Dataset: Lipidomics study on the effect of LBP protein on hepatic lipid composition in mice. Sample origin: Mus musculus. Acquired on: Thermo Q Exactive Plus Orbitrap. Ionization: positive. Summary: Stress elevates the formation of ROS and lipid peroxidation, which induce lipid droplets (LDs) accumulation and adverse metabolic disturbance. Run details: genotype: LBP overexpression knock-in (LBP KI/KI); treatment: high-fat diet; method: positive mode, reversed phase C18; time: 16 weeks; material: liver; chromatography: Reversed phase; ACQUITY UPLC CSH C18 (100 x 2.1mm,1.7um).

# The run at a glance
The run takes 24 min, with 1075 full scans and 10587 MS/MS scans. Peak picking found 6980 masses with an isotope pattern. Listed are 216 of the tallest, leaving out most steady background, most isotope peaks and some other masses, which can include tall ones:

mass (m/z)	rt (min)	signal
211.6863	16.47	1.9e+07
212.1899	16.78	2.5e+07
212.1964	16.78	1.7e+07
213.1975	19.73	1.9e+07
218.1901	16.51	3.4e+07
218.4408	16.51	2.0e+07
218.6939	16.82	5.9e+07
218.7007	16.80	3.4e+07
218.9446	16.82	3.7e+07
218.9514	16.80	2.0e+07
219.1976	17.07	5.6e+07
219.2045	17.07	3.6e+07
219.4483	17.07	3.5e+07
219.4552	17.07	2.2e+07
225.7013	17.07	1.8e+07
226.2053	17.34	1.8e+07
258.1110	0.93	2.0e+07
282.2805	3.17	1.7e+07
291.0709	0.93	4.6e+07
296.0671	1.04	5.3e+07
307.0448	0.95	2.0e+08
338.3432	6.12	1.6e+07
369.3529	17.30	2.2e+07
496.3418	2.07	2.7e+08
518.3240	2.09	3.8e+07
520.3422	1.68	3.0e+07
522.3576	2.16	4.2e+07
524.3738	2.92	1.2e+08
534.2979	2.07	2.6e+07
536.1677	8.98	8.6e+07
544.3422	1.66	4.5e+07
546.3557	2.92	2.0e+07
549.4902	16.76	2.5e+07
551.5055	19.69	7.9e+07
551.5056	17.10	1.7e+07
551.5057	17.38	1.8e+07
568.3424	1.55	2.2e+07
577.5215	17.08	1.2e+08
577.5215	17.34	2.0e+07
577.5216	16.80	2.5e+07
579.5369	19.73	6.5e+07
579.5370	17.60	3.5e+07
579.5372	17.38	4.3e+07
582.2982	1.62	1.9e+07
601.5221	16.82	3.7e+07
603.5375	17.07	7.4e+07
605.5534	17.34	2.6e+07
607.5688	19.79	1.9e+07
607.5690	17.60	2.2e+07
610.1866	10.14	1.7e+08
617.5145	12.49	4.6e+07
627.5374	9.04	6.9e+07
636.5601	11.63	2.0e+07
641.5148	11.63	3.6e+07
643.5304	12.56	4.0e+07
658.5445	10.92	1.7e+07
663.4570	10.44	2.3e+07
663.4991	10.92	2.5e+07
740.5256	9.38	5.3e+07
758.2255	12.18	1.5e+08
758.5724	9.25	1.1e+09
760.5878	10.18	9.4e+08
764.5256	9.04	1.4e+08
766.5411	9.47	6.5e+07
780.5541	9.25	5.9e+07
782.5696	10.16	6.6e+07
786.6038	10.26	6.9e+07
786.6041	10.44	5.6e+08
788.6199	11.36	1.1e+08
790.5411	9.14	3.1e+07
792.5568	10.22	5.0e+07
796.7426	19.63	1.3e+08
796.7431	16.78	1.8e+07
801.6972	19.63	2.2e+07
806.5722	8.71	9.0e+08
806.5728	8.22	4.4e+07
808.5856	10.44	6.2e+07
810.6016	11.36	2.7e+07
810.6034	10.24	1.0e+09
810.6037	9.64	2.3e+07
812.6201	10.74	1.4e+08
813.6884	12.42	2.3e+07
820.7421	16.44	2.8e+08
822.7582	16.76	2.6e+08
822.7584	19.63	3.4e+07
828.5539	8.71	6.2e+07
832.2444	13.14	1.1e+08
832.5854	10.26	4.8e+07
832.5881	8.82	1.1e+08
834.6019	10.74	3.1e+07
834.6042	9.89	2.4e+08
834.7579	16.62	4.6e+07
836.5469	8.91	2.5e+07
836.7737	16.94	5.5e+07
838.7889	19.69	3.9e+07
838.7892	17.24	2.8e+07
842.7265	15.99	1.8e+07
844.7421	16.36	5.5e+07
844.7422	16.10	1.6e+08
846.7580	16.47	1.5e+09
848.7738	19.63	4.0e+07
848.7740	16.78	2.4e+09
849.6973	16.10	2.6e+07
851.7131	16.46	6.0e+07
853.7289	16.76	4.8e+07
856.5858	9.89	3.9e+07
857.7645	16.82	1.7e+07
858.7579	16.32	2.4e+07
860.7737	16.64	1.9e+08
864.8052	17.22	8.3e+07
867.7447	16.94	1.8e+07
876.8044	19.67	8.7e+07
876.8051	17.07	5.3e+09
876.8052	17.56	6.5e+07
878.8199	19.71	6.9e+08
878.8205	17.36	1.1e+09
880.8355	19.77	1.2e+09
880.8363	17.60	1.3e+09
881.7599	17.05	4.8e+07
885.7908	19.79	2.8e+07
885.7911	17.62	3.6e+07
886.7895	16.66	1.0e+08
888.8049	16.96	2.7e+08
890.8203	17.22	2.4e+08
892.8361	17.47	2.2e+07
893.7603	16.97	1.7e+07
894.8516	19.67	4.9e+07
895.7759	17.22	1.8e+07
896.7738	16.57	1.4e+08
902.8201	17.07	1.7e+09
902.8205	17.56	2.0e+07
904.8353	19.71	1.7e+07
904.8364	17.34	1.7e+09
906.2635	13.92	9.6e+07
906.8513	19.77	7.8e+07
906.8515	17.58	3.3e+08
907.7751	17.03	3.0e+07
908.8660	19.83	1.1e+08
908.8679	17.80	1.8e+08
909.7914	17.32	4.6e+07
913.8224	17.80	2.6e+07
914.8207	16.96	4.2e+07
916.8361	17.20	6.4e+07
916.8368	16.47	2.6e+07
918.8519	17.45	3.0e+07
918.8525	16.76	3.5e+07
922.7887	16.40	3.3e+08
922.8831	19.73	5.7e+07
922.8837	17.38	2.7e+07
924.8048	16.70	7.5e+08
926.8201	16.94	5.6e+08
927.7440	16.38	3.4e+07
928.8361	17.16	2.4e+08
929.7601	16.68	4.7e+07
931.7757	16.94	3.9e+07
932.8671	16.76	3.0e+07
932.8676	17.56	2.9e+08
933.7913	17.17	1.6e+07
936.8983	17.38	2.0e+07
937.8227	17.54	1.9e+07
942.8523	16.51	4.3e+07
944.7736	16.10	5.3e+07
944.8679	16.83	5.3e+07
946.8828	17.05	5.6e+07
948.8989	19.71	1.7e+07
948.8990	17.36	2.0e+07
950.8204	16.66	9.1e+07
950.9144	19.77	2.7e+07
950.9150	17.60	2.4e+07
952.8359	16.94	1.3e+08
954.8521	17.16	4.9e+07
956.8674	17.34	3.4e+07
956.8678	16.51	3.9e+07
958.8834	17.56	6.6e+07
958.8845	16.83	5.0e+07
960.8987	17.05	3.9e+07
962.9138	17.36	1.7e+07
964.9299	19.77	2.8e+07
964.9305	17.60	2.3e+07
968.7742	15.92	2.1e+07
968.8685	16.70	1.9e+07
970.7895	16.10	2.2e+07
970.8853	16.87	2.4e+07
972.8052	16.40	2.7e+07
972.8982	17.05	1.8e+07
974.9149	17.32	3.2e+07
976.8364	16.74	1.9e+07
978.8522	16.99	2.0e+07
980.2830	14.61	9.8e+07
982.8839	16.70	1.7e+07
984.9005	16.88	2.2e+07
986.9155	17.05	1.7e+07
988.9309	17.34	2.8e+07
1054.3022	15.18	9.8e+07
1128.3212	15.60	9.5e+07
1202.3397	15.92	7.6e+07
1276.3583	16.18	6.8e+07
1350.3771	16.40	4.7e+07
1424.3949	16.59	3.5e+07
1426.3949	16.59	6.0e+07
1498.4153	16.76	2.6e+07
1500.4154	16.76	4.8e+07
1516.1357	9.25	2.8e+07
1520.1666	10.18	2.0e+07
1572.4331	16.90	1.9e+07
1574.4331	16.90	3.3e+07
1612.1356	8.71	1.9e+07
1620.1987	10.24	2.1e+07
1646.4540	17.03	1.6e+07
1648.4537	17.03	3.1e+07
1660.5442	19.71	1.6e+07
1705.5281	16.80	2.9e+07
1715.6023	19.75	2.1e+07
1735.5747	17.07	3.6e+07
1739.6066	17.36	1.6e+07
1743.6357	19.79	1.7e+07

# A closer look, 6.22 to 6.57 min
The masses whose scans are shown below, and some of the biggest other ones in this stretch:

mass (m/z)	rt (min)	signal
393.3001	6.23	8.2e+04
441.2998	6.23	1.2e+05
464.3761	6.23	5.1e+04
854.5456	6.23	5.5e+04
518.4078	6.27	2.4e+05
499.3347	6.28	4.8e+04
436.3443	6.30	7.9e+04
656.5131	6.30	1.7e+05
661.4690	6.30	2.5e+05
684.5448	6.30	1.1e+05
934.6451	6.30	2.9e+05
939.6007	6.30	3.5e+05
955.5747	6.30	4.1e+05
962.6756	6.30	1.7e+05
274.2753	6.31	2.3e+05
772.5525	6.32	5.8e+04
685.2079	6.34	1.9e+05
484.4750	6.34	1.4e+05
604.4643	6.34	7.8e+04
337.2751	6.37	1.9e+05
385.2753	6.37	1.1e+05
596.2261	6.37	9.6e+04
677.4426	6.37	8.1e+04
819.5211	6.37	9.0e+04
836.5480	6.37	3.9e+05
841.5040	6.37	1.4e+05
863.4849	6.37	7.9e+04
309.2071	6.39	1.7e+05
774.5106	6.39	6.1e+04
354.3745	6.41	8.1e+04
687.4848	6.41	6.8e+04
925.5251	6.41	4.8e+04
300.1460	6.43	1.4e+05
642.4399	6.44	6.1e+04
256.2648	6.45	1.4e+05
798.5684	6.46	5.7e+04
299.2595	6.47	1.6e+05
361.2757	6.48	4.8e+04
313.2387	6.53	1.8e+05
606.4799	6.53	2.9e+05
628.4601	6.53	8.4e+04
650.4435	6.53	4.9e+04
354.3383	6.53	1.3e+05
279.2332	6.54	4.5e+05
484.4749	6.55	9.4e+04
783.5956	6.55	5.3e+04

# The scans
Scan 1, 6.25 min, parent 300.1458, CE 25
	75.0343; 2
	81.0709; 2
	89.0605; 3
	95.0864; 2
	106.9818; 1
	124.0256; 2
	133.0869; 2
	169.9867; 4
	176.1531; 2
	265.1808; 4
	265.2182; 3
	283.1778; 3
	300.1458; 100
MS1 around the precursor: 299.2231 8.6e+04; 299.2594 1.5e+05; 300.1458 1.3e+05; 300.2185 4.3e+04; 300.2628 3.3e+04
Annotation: Best ion formula, uncertain: C14H22NO6+. This spectrum alone may not be enough to confirm it. The spectrum may be mixed.

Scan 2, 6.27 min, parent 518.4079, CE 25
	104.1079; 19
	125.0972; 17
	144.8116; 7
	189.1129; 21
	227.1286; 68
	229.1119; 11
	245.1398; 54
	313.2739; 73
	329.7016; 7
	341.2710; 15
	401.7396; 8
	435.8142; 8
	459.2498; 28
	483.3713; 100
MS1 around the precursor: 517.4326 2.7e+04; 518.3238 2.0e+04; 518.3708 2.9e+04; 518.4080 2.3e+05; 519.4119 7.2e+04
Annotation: Best ion formula, uncertain: C28H56NO7+.

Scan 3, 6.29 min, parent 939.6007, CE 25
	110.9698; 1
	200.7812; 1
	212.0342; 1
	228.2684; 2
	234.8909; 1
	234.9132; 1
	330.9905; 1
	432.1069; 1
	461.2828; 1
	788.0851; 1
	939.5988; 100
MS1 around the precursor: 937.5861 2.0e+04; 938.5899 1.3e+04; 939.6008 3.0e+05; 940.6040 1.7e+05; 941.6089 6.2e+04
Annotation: Best ion formula, uncertain: C56H84NaO10+. Another ion of the same compound would help confirm this.

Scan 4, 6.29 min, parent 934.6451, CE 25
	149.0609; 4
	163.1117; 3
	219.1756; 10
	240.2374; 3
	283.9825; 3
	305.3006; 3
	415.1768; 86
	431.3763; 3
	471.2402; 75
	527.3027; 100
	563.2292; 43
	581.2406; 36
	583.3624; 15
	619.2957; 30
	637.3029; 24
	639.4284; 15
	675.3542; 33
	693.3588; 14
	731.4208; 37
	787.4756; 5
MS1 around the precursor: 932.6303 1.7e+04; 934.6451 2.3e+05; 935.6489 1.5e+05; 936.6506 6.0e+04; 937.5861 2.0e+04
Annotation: Comes out with scan 3, and the two masses fit one molecule, C56H84O10, as [M+Na]+ there and [M+NH4]+ here. Tentatively CC(C)(C)c1cc(CCC(=O)OCC(CO)(COC(=O)CCc2cc(C(C)(C)C)c(O)c(C(C)(C)C)c2)COC(=O)CCc2cc(C(C)(C)C)c(O)c(C(C)(C)C)c2)cc(C(C)(C)C)c1O (C56H84O10, [M+NH4]+).

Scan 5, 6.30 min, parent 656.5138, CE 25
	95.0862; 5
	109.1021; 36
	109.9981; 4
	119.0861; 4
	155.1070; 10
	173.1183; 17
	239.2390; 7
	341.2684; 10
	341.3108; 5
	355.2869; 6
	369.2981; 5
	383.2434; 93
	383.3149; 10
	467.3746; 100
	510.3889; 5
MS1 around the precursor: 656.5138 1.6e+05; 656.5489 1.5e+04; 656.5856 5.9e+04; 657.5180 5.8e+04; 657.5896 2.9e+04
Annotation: Ion formula C37H70NO8+; adduct and structure open.

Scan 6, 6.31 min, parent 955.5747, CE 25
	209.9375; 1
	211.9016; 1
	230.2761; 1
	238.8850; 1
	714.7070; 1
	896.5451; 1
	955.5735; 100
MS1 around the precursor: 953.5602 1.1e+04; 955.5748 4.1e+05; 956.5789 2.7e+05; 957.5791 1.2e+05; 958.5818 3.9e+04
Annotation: Comes out with scan 4, and the two masses fit one molecule, C56H84O10, as [M+NH4]+ there and [M+K]+ here. That would make the ion C56H84KO10+.

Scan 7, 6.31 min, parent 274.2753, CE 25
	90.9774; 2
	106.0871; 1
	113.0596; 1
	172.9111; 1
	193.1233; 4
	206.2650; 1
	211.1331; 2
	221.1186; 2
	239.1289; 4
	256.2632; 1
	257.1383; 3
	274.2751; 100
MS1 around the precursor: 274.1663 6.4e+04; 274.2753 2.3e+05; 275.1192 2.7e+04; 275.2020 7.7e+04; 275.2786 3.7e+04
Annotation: Best ion formula, uncertain: C16H36NO2+.

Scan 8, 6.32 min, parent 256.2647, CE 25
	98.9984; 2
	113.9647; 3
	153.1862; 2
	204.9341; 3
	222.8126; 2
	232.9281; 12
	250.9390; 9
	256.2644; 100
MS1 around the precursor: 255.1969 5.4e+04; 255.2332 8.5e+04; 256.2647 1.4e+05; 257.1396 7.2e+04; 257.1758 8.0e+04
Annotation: Ion formula C16H34NO+; adduct and structure open. May be an in-source fragment.

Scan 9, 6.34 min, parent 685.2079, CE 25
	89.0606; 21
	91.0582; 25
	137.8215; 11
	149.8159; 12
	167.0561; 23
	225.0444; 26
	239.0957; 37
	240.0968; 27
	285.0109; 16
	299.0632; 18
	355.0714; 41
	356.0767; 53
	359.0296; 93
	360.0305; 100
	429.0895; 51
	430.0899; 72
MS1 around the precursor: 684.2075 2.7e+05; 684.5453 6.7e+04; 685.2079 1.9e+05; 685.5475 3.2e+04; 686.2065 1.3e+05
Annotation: Likely siloxane background ion.

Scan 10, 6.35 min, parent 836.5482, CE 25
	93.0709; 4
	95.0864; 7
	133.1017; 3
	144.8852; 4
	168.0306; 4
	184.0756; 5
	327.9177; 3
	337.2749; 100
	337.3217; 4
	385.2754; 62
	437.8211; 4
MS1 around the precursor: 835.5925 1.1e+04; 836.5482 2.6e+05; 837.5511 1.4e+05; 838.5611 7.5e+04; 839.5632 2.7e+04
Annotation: Ion formula C46H79NO10P+; adduct and structure open.

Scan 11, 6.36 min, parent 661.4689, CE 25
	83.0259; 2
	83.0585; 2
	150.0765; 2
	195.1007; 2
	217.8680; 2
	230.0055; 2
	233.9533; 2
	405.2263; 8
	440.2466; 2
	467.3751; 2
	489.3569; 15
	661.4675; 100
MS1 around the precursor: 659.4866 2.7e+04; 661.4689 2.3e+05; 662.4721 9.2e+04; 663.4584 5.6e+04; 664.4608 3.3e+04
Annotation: Ion formula C37H66NaO8+; adduct and structure open.

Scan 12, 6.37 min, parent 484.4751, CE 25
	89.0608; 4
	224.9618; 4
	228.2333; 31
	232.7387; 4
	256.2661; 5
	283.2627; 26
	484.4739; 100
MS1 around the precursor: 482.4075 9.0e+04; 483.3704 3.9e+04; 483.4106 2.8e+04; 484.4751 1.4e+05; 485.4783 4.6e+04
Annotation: Best ion formula, uncertain: C30H62NO3+. Class: Fatty Acyls.
Possible structures for C30H61NO3 [M+H]+ (probability): CCCCCCCCCCCCCCCC(=O)OCCN(CCO)CCCCCCCCCC (in silico): 10%; something else: 90%

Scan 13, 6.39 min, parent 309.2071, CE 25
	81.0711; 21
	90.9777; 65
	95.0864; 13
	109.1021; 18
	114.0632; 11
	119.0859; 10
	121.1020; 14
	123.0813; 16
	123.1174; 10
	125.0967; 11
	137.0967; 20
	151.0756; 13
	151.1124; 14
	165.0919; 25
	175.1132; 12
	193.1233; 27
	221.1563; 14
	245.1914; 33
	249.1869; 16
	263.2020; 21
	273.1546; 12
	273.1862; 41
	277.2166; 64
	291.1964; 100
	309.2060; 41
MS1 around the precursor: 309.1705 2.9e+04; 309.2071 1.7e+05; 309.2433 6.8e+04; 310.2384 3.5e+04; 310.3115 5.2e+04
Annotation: Ion formula C18H29O4+; adduct and structure open.

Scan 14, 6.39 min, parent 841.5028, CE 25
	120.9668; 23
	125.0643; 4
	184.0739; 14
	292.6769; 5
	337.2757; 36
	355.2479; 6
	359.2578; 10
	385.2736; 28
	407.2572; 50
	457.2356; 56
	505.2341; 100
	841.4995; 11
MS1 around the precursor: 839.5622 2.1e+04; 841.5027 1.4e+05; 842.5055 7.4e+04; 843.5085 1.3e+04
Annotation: Comes out with scan 10, and together they fit one molecule, C46H75O10P, as [M+NH4]+ there and [M+Na]+ here. That would make the ion C46H75NaO10P+.

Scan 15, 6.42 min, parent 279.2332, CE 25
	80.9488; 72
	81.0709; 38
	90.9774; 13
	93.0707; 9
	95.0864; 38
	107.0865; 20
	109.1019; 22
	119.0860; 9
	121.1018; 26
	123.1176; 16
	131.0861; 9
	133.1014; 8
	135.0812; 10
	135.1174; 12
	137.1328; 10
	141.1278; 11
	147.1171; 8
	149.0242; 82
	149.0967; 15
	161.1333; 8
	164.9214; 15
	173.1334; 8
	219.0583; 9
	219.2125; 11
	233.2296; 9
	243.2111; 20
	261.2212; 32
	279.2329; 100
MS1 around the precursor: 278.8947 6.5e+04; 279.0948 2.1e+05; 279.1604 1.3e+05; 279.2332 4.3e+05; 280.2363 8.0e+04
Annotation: Ion formula C18H31O2+; adduct and structure open. Class: Fatty Acyls. The spectrum may be mixed.

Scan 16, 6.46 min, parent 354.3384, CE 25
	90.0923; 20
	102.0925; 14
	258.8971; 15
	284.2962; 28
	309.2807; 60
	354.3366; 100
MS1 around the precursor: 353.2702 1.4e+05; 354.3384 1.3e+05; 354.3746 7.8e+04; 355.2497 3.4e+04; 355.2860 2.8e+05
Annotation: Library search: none. Tentative formulas, best first: C22H44NO2+, score 0.89. Top candidate: [M+H]+ of C22H43NO2. Neutral losses: C2H7N to 309.2807. Low-mass fragments fit 102.0925 C5H12NO+, 90.0923 C4H12NO+.

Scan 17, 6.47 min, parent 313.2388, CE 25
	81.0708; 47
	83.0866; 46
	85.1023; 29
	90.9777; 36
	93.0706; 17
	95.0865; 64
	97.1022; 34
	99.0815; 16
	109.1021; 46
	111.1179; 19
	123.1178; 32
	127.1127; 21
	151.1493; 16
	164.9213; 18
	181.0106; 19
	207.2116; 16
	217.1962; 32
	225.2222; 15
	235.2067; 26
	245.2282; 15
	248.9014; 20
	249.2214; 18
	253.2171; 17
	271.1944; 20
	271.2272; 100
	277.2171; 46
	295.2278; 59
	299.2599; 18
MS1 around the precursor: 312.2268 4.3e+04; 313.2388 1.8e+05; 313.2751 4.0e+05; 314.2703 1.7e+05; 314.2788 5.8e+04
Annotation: Ion formula C18H33O4+; adduct and structure open. The spectrum may be mixed.

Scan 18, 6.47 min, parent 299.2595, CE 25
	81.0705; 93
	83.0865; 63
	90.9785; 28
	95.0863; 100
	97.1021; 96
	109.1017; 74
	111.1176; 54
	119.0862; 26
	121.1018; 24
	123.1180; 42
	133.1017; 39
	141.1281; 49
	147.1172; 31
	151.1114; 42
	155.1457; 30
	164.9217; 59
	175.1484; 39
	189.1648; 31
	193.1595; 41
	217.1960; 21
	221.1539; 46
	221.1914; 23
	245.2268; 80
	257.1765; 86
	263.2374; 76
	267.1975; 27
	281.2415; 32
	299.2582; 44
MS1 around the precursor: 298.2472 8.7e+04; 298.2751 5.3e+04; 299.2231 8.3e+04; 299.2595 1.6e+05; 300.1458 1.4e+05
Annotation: Ion formula C18H35O3+; adduct and structure open. This scan alone may not settle the call. The spectrum may be mixed.
Possible structures for C18H34O3 [M+H]+ (probability): FA 18:1+1O, CCCCCCCCC1OC1CCCCCCCC(=O)O: 11%; something else: 89%

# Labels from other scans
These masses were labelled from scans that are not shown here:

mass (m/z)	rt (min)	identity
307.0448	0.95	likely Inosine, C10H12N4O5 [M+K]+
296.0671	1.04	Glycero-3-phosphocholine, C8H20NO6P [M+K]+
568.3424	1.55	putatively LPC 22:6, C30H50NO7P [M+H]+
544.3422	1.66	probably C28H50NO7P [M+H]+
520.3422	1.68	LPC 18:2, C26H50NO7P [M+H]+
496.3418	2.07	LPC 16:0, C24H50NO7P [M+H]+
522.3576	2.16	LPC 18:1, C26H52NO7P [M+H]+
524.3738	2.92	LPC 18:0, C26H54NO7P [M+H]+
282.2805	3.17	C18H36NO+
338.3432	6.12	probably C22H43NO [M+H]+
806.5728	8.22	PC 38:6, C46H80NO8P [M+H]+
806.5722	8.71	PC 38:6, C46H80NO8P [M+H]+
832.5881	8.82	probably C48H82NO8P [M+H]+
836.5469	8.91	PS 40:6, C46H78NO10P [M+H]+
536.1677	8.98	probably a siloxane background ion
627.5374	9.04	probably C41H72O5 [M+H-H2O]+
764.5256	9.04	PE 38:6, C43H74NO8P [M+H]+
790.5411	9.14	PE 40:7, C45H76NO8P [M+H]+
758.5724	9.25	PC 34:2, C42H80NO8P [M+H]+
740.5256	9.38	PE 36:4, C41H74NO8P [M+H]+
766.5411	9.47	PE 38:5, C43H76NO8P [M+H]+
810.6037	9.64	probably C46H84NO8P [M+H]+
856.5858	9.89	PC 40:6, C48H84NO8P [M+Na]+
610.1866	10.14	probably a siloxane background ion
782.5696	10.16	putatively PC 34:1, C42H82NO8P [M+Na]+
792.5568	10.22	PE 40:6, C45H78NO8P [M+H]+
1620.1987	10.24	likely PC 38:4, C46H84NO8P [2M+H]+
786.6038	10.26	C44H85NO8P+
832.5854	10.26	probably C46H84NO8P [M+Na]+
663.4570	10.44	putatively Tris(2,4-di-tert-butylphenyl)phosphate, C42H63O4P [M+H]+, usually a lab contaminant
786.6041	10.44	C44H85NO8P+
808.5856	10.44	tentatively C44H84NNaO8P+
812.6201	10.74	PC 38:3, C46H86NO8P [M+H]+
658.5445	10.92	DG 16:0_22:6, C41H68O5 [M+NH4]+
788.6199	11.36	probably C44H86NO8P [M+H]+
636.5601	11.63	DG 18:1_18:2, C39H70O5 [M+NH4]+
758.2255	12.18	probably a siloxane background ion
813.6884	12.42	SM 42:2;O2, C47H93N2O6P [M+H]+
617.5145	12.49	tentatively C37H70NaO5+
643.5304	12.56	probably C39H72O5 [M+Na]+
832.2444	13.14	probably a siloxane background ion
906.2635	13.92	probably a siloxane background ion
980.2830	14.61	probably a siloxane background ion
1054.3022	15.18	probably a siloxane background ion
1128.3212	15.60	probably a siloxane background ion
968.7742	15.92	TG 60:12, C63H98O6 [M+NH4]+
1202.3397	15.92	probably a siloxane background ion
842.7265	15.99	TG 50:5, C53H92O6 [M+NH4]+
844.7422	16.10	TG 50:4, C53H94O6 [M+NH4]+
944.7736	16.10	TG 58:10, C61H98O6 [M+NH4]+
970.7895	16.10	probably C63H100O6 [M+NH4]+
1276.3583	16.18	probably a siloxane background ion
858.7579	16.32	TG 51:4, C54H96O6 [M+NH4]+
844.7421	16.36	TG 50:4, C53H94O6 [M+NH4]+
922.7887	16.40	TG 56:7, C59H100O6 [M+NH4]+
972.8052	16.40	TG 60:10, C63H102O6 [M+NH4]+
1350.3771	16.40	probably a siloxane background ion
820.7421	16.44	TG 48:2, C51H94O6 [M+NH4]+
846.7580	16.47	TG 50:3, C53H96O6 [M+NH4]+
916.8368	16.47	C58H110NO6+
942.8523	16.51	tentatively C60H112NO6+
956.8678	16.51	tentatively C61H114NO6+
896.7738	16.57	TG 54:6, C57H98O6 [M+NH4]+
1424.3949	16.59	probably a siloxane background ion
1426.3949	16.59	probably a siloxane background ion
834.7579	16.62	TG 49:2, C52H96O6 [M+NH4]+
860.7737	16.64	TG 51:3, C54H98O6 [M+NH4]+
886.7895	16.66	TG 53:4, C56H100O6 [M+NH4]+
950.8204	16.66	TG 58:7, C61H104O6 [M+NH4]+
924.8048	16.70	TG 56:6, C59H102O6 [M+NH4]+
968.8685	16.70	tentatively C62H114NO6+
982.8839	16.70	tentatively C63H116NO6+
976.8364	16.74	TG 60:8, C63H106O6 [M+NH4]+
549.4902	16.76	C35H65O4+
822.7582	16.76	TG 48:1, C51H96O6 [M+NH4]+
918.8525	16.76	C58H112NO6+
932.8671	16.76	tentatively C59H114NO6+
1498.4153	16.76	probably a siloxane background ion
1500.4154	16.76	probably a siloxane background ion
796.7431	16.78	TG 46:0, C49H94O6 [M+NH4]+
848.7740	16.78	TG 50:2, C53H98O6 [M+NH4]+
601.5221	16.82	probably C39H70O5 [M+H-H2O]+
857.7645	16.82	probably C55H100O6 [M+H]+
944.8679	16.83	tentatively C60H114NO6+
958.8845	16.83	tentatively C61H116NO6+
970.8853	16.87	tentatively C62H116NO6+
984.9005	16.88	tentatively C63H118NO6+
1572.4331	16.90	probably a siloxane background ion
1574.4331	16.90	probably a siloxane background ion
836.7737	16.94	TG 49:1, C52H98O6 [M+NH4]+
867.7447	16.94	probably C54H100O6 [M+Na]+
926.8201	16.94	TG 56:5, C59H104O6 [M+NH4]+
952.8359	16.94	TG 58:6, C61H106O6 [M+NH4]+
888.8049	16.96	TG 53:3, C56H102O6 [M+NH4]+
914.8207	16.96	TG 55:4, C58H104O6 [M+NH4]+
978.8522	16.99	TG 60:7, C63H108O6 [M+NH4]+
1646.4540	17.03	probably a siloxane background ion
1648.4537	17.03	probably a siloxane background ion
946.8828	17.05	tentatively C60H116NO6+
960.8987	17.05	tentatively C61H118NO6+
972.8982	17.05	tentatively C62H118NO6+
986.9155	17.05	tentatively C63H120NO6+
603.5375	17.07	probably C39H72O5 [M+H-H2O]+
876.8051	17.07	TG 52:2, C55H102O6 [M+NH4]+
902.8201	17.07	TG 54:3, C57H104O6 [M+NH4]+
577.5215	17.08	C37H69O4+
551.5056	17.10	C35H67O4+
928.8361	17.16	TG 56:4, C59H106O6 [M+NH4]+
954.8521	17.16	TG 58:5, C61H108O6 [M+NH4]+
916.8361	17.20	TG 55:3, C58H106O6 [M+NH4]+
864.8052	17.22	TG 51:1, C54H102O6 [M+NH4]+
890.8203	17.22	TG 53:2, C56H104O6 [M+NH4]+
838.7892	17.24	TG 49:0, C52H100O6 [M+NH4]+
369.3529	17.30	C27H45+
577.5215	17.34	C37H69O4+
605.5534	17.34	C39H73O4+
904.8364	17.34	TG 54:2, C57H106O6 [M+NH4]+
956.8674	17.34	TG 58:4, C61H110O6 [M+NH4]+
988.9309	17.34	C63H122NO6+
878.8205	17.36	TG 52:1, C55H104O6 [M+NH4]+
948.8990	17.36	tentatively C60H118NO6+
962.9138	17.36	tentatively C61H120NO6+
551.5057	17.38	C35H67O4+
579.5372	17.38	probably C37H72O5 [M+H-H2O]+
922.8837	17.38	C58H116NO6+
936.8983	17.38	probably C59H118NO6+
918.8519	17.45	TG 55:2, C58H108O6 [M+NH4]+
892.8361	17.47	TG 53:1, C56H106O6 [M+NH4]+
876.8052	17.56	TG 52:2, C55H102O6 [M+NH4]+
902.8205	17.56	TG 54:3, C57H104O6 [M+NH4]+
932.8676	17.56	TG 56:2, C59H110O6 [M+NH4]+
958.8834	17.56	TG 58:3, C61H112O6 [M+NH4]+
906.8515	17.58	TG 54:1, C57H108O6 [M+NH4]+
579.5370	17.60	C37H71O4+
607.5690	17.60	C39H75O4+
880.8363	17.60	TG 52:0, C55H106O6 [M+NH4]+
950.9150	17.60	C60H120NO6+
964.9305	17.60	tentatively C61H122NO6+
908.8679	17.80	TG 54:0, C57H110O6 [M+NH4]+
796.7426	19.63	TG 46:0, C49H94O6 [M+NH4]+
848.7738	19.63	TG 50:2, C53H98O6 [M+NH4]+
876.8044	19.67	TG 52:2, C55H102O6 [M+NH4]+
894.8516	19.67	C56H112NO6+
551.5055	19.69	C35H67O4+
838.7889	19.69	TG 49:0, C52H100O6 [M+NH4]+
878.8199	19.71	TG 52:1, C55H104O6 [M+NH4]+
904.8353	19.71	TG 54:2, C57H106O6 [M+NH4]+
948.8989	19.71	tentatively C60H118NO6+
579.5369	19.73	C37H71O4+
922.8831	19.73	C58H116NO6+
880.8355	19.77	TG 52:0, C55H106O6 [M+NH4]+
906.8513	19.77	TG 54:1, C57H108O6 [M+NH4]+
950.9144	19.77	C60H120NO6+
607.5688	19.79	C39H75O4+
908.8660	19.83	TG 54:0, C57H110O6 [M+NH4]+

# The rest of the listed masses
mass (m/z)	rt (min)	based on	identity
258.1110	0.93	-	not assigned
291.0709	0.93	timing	probably [M+Na]+ of the molecule that gives 307.0448 (likely Inosine)
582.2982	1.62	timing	probably [M+K]+ of the molecule that gives 544.3422 (C28H50NO7P)
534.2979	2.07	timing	probably [M+K]+ of the molecule that gives 496.3418 (LPC 16:0)
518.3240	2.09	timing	probably [M+Na]+ of the molecule that gives 496.3418 (LPC 16:0)
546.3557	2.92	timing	probably [M+Na]+ of the molecule that gives 524.3738 (LPC 18:0)
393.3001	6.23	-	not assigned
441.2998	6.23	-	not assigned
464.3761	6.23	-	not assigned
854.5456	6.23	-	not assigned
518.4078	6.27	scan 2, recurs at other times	tentatively C28H56NO7+ (perhaps background, or a peak's tail)
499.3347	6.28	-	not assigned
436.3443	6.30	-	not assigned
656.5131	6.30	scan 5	probably C37H70NO8+
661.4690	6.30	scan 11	probably C37H66NaO8+
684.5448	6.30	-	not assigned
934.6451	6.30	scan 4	tentatively CC(C)(C)c1cc(CCC(=O)OCC(CO)(COC(=O)CCc2cc(C(C)(C)C)c(O)c(C(C)(C)C)c2)COC(=O)CCc2cc(C(C)(C)C)c(O)c(C(C)(C)C)c2)cc(C(C)(C)C)c1O, C56H84O10 [M+NH4]+, usually a lab contaminant
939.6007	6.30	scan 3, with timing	probably [M+Na]+ of the molecule that gives 934.6451 (C56H84O10), usually a lab contaminant
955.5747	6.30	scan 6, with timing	probably [M+K]+ of the molecule that gives 934.6451 (C56H84O10), usually a lab contaminant
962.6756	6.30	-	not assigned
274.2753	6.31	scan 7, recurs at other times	tentatively C16H36NO2+ (perhaps background, or a peak's tail)
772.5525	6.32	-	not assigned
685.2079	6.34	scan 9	probably a siloxane background ion
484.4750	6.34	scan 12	tentatively C30H62NO3+
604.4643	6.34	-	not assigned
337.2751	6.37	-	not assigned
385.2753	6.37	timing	probably an in-source fragment of the molecule that gives 836.5480 (C46H75O10P)
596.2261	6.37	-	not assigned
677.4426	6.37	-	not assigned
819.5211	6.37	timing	probably [M+H]+ of the molecule that gives 836.5480 (C46H75O10P)
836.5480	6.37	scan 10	probably C46H79NO10P+, which with 819.5211, 841.5040, 863.4849 and 385.2753 fits [M+NH4]+ of C46H75O10P
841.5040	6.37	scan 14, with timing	probably [M+Na]+ of the molecule that gives 836.5480 (C46H75O10P)
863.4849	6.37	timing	probably [M+2Na-H]+ of the molecule that gives 836.5480 (C46H75O10P)
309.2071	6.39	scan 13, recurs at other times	C18H29O4+ (perhaps background, or a peak's tail)
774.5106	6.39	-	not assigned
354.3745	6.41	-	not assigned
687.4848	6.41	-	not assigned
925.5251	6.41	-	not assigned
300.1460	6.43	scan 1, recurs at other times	tentatively C14H22NO6+ (the spectrum may be mixed) (perhaps background, or a peak's tail)
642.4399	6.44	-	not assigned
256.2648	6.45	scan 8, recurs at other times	probably C16H34NO+ (perhaps background, or a peak's tail)
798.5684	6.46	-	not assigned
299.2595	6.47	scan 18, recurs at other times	probably C18H35O3+ (the spectrum may be mixed) (perhaps background, or a peak's tail)
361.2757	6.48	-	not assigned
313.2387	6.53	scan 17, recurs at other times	C18H33O4+ (the spectrum may be mixed) (perhaps background, or a peak's tail)
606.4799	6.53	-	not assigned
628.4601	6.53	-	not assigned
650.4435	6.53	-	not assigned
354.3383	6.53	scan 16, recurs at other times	not assigned (perhaps background, or a peak's tail)
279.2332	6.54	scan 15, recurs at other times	C18H31O2+ (the spectrum may be mixed) (perhaps background, or a peak's tail)
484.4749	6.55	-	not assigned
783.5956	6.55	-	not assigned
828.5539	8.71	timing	probably [M+Na]+ of the molecule that gives 806.5722 (PC 38:6)
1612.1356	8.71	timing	probably [2M+H]+ of the molecule that gives 806.5722 (PC 38:6)
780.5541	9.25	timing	probably [M+Na]+ of the molecule that gives 758.5724 (PC 34:2)
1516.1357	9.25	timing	probably [2M+H]+ of the molecule that gives 758.5724 (PC 34:2)
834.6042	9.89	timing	probably [M+H]+ of the molecule that gives 856.5858 (PC 40:6)
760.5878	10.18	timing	probably [M+H]+ of the molecule that gives 782.5696 (putatively PC 34:1)
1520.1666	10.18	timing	probably [2M+H]+ of the molecule that gives 782.5696 (putatively PC 34:1)
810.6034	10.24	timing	probably [M+H]+ of the molecule that gives 1620.1987 (likely PC 38:4)
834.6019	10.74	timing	probably [M+Na]+ of the molecule that gives 812.6201 (PC 38:3)
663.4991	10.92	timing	probably [M+Na]+ of the molecule that gives 658.5445 (DG 16:0_22:6)
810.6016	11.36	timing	probably [M+Na]+ of the molecule that gives 788.6199 (C44H86NO8P)
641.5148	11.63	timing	probably [M+Na]+ of the molecule that gives 636.5601 (DG 18:1_18:2)
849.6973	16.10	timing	probably [M+Na]+ of the molecule that gives 844.7422 (TG 50:4)
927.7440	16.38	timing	probably [M+Na]+ of the molecule that gives 922.7887 (TG 56:7)
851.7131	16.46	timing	probably [M+Na]+ of the molecule that gives 846.7580 (TG 50:3)
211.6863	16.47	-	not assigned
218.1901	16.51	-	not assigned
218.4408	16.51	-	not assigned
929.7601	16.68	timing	probably [M+Na]+ of the molecule that gives 924.8048 (TG 56:6)
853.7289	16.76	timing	probably [M+Na]+ of the molecule that gives 848.7740 (TG 50:2)
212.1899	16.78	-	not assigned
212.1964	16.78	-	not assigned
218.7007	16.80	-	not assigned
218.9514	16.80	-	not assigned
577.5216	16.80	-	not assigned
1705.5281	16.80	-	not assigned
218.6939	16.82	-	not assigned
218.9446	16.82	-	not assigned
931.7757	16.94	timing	probably [M+Na]+ of the molecule that gives 926.8201 (TG 56:5)
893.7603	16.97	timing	probably [M+Na]+ of the molecule that gives 888.8049 (TG 53:3)
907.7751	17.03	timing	probably [M+Na]+ of the molecule that gives 902.8201 (TG 54:3)
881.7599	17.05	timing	probably [M+Na]+ of the molecule that gives 876.8051 (TG 52:2)
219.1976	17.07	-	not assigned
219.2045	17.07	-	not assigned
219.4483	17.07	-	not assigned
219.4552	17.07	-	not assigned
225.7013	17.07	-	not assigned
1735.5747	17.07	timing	probably [2M+NH4]+ of the molecule that gives 876.8051 (TG 52:2)
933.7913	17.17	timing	probably [M+Na]+ of the molecule that gives 928.8361 (TG 56:4)
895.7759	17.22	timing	probably [M+Na]+ of the molecule that gives 890.8203 (TG 53:2)
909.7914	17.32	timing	probably [M+Na]+ of the molecule that gives 904.8364 (TG 54:2)
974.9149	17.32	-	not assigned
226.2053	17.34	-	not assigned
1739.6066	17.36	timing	probably [2M+NH4]+ of the molecule that gives 878.8205 (TG 52:1)
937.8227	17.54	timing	probably [M+Na]+ of the molecule that gives 932.8676 (TG 56:2)
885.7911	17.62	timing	probably [M+Na]+ of the molecule that gives 880.8363 (TG 52:0)
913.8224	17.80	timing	probably [M+Na]+ of the molecule that gives 908.8679 (TG 54:0)
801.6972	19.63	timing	probably [M+Na]+ of the molecule that gives 796.7426 (TG 46:0)
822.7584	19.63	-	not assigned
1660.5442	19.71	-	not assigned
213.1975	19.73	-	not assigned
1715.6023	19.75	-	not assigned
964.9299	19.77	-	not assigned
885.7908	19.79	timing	probably [M+Na]+ of the molecule that gives 880.8355 (TG 52:0)
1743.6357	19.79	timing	probably [2M+NH4]+ of the molecule that gives 880.8355 (TG 52:0)

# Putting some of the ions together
- At 0.95 min, 2 masses probably come from one molecule, likely Inosine (C10H12N4O5): 307.0448 [M+K]+ and 291.0709 [M+Na]+.
- At 1.66 min, 2 masses probably come from one molecule, C28H50NO7P: 544.3422 [M+H]+ and 582.2982 [M+K]+.
- At 2.07 min, 3 masses probably come from one molecule, LPC 16:0 (C24H50NO7P): 496.3418 [M+H]+, 518.3240 [M+Na]+ and 534.2979 [M+K]+.
- At 2.92 min, 2 masses probably come from one molecule, LPC 18:0 (C26H54NO7P): 524.3738 [M+H]+ and 546.3557 [M+Na]+.
- At 6.30 min, 3 masses probably come from one molecule, tentatively CC(C)(C)c1cc(CCC(=O)OCC(CO)(COC(=O)CCc2cc(C(C)(C)C)c(O)c(C(C)(C)C)c2)COC(=O)CCc2cc(C(C)(C)C)c(O)c(C(C)(C)C)c2)cc(C(C)(C)C)c1O (C56H84O10), usually a lab contaminant: 934.6451 [M+NH4]+, 939.6007 [M+Na]+ and 955.5747 [M+K]+.
- At 6.37 min, 5 masses probably come from one molecule, C46H75O10P: 836.5480 [M+NH4]+, 819.5211 [M+H]+, 841.5040 [M+Na]+, 863.4849 [M+2Na-H]+ and 385.2753 fragment.
- At 8.71 min, 3 masses probably come from one molecule, PC 38:6 (C46H80NO8P): 806.5722 [M+H]+, 828.5539 [M+Na]+ and 1612.1356 [2M+H]+.
- At 9.25 min, 3 masses probably come from one molecule, PC 34:2 (C42H80NO8P): 758.5724 [M+H]+, 780.5541 [M+Na]+ and 1516.1357 [2M+H]+.
- At 9.89 min, 2 masses probably come from one molecule, PC 40:6 (C48H84NO8P): 856.5858 [M+Na]+ and 834.6042 [M+H]+.
- At 10.16 min, 3 masses probably come from one molecule, putatively PC 34:1 (C42H82NO8P): 782.5696 [M+Na]+, 760.5878 [M+H]+ and 1520.1666 [2M+H]+.
- At 10.24 min, 2 masses probably come from one molecule, likely PC 38:4 (C46H84NO8P): 1620.1987 [2M+H]+ and 810.6034 [M+H]+.
- At 10.74 min, 2 masses probably come from one molecule, PC 38:3 (C46H86NO8P): 812.6201 [M+H]+ and 834.6019 [M+Na]+.
- At 10.92 min, 2 masses probably come from one molecule, DG 16:0_22:6 (C41H68O5): 658.5445 [M+NH4]+ and 663.4991 [M+Na]+.
- At 11.36 min, 2 masses probably come from one molecule, C44H86NO8P: 788.6199 [M+H]+ and 810.6016 [M+Na]+.
- At 11.63 min, 2 masses probably come from one molecule, DG 18:1_18:2 (C39H70O5): 636.5601 [M+NH4]+ and 641.5148 [M+Na]+.
- At 16.10 min, 2 masses probably come from one molecule, TG 50:4 (C53H94O6): 844.7422 [M+NH4]+ and 849.6973 [M+Na]+.
- At 16.40 min, 2 masses probably come from one molecule, TG 56:7 (C59H100O6): 922.7887 [M+NH4]+ and 927.7440 [M+Na]+.
- At 16.47 min, 2 masses probably come from one molecule, TG 50:3 (C53H96O6): 846.7580 [M+NH4]+ and 851.7131 [M+Na]+.
- At 16.70 min, 2 masses probably come from one molecule, TG 56:6 (C59H102O6): 924.8048 [M+NH4]+ and 929.7601 [M+Na]+.
- At 16.78 min, 2 masses probably come from one molecule, TG 50:2 (C53H98O6): 848.7740 [M+NH4]+ and 853.7289 [M+Na]+.
- At 16.94 min, 2 masses probably come from one molecule, TG 56:5 (C59H104O6): 926.8201 [M+NH4]+ and 931.7757 [M+Na]+.
- At 16.96 min, 2 masses probably come from one molecule, TG 53:3 (C56H102O6): 888.8049 [M+NH4]+ and 893.7603 [M+Na]+.
- At 17.07 min, 3 masses probably come from one molecule, TG 52:2 (C55H102O6): 876.8051 [M+NH4]+, 881.7599 [M+Na]+ and 1735.5747 [2M+NH4]+.
- At 17.07 min, 2 masses probably come from one molecule, TG 54:3 (C57H104O6): 902.8201 [M+NH4]+ and 907.7751 [M+Na]+.
- At 17.16 min, 2 masses probably come from one molecule, TG 56:4 (C59H106O6): 928.8361 [M+NH4]+ and 933.7913 [M+Na]+.
- At 17.22 min, 2 masses probably come from one molecule, TG 53:2 (C56H104O6): 890.8203 [M+NH4]+ and 895.7759 [M+Na]+.
- At 17.34 min, 2 masses probably come from one molecule, TG 54:2 (C57H106O6): 904.8364 [M+NH4]+ and 909.7914 [M+Na]+.
- At 17.36 min, 2 masses probably come from one molecule, TG 52:1 (C55H104O6): 878.8205 [M+NH4]+ and 1739.6066 [2M+NH4]+.
- At 17.56 min, 2 masses probably come from one molecule, TG 56:2 (C59H110O6): 932.8676 [M+NH4]+ and 937.8227 [M+Na]+.
- At 17.60 min, 2 masses probably come from one molecule, TG 52:0 (C55H106O6): 880.8363 [M+NH4]+ and 885.7911 [M+Na]+.
- At 17.80 min, 2 masses probably come from one molecule, TG 54:0 (C57H110O6): 908.8679 [M+NH4]+ and 913.8224 [M+Na]+.
- At 19.63 min, 2 masses probably come from one molecule, TG 46:0 (C49H94O6): 796.7426 [M+NH4]+ and 801.6972 [M+Na]+.
- At 19.77 min, 3 masses probably come from one molecule, TG 52:0 (C55H106O6): 880.8355 [M+NH4]+, 885.7908 [M+Na]+ and 1743.6357 [2M+NH4]+.